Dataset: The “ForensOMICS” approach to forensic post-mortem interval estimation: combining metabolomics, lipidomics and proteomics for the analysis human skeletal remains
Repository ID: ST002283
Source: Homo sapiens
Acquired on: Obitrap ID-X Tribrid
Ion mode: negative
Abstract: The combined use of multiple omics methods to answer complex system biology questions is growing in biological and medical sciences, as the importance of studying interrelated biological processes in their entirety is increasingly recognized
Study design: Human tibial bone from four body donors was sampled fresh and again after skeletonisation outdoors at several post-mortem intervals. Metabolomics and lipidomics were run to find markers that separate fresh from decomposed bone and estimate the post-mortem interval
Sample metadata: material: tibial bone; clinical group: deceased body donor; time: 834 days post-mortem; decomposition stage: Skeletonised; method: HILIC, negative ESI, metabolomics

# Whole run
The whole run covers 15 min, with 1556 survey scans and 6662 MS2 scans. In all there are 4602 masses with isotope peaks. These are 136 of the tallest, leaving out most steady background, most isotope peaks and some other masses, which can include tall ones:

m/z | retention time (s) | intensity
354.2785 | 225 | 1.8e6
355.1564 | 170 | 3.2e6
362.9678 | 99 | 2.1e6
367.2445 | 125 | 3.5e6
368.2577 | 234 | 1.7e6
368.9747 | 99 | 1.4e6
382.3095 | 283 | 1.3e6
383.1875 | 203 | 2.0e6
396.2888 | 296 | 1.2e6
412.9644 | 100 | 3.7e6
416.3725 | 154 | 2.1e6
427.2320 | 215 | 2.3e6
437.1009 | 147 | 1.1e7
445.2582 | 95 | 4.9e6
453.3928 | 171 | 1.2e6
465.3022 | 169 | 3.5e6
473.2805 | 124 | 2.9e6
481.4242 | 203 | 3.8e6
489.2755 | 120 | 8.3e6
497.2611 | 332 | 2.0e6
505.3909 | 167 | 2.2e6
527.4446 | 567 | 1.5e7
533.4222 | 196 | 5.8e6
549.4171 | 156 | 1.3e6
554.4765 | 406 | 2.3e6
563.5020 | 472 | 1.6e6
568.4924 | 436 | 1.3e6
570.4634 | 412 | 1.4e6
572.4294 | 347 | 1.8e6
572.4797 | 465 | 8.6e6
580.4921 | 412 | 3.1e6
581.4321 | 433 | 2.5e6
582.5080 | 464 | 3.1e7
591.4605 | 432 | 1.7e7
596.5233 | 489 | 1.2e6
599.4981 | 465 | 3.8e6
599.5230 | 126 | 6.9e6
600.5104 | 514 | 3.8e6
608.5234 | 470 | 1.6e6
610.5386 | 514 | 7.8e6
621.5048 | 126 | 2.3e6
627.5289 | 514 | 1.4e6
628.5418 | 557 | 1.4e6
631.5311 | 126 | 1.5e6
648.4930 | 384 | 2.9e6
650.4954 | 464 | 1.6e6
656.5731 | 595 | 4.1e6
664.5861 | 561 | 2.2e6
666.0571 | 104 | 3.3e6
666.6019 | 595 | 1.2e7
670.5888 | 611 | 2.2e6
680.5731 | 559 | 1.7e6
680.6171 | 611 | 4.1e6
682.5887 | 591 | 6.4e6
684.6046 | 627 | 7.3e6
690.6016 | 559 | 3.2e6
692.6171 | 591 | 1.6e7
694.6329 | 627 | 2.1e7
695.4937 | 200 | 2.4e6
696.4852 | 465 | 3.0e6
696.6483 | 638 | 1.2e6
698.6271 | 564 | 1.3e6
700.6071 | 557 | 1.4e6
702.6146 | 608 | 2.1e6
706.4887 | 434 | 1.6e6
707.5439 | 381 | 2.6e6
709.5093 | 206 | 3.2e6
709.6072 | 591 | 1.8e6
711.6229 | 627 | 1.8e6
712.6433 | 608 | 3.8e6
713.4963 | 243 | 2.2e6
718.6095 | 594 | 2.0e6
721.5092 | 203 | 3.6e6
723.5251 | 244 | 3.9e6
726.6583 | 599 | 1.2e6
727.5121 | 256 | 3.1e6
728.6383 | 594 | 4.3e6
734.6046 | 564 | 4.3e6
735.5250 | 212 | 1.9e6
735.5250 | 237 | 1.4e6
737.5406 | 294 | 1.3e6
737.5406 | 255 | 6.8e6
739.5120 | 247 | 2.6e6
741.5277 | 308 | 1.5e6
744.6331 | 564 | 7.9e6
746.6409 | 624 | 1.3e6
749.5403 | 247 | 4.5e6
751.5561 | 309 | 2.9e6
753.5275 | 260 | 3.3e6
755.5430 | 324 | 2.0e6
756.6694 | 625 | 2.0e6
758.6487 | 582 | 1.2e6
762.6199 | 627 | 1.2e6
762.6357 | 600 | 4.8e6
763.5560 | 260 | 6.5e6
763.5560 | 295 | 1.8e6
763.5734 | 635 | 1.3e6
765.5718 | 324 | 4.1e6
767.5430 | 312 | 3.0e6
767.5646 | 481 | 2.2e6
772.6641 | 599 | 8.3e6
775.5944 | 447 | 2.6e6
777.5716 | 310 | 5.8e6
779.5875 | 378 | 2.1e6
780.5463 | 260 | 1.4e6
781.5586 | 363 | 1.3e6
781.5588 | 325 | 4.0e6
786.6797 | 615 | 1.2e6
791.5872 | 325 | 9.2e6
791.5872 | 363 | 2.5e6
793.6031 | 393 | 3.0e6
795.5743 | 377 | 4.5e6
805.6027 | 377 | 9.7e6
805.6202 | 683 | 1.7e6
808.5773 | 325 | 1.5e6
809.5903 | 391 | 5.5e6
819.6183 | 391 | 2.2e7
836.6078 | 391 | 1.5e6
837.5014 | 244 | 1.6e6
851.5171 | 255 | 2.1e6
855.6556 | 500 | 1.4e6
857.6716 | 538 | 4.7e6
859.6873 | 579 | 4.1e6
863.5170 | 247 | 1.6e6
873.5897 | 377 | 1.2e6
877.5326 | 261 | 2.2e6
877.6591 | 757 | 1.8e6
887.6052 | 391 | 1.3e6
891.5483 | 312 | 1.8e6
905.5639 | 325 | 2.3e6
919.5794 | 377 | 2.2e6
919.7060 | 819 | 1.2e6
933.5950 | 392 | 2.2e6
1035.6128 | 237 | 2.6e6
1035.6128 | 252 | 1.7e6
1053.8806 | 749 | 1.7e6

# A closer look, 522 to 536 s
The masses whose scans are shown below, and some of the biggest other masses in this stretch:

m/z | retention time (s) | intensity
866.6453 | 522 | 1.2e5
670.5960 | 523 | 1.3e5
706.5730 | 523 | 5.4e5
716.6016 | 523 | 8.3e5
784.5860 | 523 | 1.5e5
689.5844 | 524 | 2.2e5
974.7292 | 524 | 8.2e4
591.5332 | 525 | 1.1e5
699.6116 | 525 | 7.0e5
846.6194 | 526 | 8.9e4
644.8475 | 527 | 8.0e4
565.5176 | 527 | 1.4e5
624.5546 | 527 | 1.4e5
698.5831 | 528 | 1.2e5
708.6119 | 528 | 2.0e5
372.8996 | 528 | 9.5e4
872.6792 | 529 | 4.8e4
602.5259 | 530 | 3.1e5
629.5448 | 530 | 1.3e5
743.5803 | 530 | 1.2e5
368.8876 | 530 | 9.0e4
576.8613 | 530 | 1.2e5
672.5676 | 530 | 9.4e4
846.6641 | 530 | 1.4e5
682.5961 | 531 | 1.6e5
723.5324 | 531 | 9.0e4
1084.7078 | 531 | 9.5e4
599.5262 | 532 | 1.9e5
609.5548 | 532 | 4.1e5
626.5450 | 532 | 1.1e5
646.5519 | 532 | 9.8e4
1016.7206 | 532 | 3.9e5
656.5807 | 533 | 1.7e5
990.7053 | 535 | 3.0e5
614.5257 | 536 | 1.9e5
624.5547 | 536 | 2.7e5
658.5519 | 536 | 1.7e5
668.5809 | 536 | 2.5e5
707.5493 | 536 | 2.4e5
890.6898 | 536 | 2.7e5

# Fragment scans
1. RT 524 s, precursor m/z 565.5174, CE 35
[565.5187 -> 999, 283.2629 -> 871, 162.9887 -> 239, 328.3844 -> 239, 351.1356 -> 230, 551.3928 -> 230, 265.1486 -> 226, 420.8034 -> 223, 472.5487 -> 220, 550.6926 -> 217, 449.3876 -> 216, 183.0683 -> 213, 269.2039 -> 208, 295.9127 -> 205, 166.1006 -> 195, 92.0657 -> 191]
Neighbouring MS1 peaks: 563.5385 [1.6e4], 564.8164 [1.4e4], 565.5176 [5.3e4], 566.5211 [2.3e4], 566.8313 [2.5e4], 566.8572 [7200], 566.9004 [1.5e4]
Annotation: Best ion formula, uncertain: C36H69O4-. This scan alone may not settle the call. Some main peaks are unassigned, so the spectrum may be mixed.

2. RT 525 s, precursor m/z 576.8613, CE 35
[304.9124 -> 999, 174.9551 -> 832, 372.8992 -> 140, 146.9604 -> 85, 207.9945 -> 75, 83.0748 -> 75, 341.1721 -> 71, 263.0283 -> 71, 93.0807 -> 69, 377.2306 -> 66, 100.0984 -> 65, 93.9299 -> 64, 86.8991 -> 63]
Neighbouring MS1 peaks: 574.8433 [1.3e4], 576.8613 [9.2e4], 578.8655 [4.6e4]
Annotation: Likely inorganic or metal-containing ion.

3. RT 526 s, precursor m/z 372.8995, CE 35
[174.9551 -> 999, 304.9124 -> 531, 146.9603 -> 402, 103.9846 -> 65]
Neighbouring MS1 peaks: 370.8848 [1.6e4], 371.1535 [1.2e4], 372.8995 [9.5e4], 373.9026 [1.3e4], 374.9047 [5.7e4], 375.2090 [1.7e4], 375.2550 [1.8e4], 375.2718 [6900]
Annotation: Likely inorganic or metal-containing ion.

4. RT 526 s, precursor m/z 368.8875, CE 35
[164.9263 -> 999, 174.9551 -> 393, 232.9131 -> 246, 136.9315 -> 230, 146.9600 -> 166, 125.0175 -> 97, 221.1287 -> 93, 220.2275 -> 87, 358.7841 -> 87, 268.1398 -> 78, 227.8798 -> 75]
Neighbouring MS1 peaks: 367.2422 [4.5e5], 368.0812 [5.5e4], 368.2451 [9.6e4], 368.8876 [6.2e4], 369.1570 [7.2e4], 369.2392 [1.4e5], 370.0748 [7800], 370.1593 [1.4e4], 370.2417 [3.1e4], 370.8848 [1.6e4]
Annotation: Likely inorganic or metal-containing ion. The spectrum may be mixed.

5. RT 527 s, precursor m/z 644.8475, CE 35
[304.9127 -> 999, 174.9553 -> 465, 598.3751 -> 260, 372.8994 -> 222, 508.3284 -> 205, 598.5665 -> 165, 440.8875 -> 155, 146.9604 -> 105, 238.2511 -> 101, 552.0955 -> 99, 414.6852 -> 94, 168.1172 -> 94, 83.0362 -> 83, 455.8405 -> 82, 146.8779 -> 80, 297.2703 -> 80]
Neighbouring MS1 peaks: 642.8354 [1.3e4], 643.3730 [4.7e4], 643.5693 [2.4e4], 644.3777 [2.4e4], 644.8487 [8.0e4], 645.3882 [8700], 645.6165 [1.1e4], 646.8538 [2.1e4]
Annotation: Likely inorganic or metal-containing ion.

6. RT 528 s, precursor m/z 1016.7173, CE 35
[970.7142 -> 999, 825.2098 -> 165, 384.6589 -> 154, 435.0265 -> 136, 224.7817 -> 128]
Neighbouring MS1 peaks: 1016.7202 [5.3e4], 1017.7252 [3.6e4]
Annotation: Ion formula C55H102NO15-; adduct and structure open. Likely class: Sphingolipids. This scan alone may not settle the call.
Peaks: 970.7142 C54H100NO13-

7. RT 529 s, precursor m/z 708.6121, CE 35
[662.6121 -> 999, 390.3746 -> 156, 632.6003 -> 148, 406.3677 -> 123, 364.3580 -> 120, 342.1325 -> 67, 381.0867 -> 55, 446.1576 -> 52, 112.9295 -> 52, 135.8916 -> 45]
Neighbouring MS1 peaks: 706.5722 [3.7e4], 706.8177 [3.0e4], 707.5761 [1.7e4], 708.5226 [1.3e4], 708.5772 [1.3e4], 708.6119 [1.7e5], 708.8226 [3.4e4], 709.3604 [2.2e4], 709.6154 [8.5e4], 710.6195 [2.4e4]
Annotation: Probably Cer 42:2;O3, C42H81NO4, as [M+HCOO]-.
Peaks: 364.3580 C24H46NO- | 390.3746 C26H48NO- | 406.3677 C26H48NO2- | 632.6003 C41H78NO3- | 662.6121 C42H80NO4-

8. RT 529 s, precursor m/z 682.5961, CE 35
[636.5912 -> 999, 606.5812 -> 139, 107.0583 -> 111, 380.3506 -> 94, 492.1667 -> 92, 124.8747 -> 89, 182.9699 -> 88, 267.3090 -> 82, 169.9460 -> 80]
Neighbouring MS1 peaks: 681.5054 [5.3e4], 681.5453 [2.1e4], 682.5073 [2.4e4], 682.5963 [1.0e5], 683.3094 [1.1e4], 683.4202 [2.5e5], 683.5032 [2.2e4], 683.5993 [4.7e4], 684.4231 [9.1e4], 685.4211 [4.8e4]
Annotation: Best ion formula, uncertain: C41H80NO6-.
Peaks: 380.3506 C24H46NO2- | 606.5812 C39H76NO3- | 636.5912 C40H78NO4-

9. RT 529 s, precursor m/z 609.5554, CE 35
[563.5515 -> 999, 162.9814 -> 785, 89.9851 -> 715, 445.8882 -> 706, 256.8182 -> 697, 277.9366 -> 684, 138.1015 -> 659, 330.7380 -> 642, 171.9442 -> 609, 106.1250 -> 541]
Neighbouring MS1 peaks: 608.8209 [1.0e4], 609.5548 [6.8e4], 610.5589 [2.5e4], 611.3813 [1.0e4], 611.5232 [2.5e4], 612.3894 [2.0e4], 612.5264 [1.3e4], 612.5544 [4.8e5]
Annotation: Ion formula C37H73N2O4-; adduct and structure open. This scan alone may not settle the call. Some main peaks are unassigned, so the spectrum may be mixed.

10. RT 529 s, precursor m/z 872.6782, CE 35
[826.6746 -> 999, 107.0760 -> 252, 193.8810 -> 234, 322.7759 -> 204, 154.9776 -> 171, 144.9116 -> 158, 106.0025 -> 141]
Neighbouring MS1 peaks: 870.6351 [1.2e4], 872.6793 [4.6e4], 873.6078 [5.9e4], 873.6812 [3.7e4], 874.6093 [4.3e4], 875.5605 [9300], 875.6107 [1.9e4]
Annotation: Best ion formula, uncertain: C49H94NO11-. Some main peaks are unassigned, so the spectrum may be mixed.

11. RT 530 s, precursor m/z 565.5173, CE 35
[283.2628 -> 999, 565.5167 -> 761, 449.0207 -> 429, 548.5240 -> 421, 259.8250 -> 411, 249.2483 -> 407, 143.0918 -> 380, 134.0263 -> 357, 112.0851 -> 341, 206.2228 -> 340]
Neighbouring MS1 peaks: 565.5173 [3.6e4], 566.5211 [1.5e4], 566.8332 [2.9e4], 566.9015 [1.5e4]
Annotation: Best ion formula, uncertain: C36H69O4-. This scan alone may not settle the call. Some main peaks are unassigned, so the spectrum may be mixed.

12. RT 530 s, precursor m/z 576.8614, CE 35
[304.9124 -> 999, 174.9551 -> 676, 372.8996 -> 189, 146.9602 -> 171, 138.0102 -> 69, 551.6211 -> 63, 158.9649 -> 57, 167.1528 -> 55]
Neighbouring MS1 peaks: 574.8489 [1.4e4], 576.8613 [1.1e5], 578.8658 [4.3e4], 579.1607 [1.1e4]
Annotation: Likely inorganic or metal-containing ion.

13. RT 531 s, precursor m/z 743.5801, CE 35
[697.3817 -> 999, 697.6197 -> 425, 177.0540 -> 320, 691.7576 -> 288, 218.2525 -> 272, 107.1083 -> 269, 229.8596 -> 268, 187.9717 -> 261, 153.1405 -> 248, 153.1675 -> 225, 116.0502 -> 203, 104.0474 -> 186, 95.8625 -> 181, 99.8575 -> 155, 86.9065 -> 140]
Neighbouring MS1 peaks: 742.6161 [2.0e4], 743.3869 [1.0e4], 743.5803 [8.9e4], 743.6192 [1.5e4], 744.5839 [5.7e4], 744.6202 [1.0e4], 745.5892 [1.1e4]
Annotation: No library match. No formula scored well.

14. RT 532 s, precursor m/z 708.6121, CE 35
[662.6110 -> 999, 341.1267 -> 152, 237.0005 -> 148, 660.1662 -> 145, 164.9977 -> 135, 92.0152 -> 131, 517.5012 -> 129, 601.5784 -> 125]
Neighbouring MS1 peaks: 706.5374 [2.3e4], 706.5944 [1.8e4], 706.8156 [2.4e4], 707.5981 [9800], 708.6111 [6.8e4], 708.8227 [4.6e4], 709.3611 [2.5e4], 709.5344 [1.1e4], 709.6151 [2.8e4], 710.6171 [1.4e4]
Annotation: A weak lead: Cer 42:2;O3, C42H81NO4, [M+HCOO]-.
Peaks: 517.5012 C35H65O2- | 601.5784 C37H77O5- | 662.6110 C42H80NO4-

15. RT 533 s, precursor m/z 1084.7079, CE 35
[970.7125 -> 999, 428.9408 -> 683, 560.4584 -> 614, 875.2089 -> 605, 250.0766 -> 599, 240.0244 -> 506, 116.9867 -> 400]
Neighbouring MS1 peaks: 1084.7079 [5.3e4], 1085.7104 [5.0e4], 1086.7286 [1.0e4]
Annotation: Best ion formula, uncertain: C56H103NNaO17-. Another ion of the same compound would help confirm this.

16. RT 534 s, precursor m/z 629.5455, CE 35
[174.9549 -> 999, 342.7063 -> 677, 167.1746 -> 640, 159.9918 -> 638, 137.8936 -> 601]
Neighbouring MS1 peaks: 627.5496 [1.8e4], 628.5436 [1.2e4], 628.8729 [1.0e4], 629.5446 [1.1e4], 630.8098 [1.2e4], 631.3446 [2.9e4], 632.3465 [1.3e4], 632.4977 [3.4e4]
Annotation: Likely inorganic or metal-containing ion.

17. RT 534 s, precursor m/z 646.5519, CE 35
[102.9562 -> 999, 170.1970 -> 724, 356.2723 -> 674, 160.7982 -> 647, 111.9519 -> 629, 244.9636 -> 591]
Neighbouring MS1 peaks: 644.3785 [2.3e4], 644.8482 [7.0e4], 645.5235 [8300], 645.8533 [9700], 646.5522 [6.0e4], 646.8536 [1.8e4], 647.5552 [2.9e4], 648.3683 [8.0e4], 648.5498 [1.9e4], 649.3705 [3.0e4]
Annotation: Likely inorganic or metal-containing ion.

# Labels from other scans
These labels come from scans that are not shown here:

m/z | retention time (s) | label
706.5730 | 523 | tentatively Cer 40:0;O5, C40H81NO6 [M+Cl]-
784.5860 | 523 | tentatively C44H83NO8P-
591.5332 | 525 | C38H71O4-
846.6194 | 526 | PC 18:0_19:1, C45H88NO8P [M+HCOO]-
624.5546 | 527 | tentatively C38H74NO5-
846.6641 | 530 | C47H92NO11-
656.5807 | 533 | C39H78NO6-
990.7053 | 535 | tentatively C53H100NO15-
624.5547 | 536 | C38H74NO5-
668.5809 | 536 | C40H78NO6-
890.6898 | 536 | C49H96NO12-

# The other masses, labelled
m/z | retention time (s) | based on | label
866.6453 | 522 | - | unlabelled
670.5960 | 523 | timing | probably [M-H]- of the molecule that gives 706.5730 (tentatively Cer 40:0;O5)
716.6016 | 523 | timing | probably [M+HCOO]- of the molecule that gives 706.5730 (tentatively Cer 40:0;O5)
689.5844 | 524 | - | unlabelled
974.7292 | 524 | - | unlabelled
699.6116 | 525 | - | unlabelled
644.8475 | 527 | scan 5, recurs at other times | probably an inorganic or metal-containing ion (perhaps background, or a peak's tail)
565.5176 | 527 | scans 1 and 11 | tentatively C36H69O4- (the spectrum may be mixed)
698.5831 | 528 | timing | probably [M+Cl]- of the molecule that gives 708.6119 (likely Cer 42:2;O3)
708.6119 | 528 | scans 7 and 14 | likely Cer 42:2;O3, C42H81NO4 [M+HCOO]-
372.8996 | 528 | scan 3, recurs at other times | probably an inorganic or metal-containing ion (perhaps background, or a peak's tail)
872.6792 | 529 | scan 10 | tentatively C49H94NO11- (the spectrum may be mixed)
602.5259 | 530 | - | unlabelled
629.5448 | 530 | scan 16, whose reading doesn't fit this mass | unlabelled
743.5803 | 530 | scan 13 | unlabelled
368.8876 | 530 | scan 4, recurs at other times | probably an inorganic or metal-containing ion (perhaps background, or a peak's tail)
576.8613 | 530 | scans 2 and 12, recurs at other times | probably an inorganic or metal-containing ion (perhaps background, or a peak's tail)
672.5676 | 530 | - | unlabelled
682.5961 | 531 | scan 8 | tentatively C41H80NO6-
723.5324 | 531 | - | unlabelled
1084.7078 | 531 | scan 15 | tentatively C56H103NNaO17-
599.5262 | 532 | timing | probably [M+Cl]- of the molecule that gives 609.5548 (C36H72N2O2)
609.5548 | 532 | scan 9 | probably C37H73N2O4- (the spectrum may be mixed), which with 599.5262 and 626.5450 fits [M+HCOO]- of C36H72N2O2
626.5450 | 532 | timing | probably [M+NO3]- of the molecule that gives 609.5548 (C36H72N2O2)
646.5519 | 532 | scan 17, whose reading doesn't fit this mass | unlabelled
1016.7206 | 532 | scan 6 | probably C55H102NO15-
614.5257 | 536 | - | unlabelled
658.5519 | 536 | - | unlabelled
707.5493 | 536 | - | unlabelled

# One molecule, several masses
- At 523 s, 3 masses probably come from one molecule, tentatively Cer 40:0;O5 (C40H81NO6): 706.5730 [M+Cl]-, 670.5960 [M-H]- and 716.6016 [M+HCOO]-.
- At 528 s, 2 masses probably come from one molecule, likely Cer 42:2;O3 (C42H81NO4): 708.6119 [M+HCOO]- and 698.5831 [M+Cl]-.
- At 532 s, 3 masses probably come from one molecule, C36H72N2O2: 609.5548 [M+HCOO]-, 599.5262 [M+Cl]- and 626.5450 [M+NO3]-.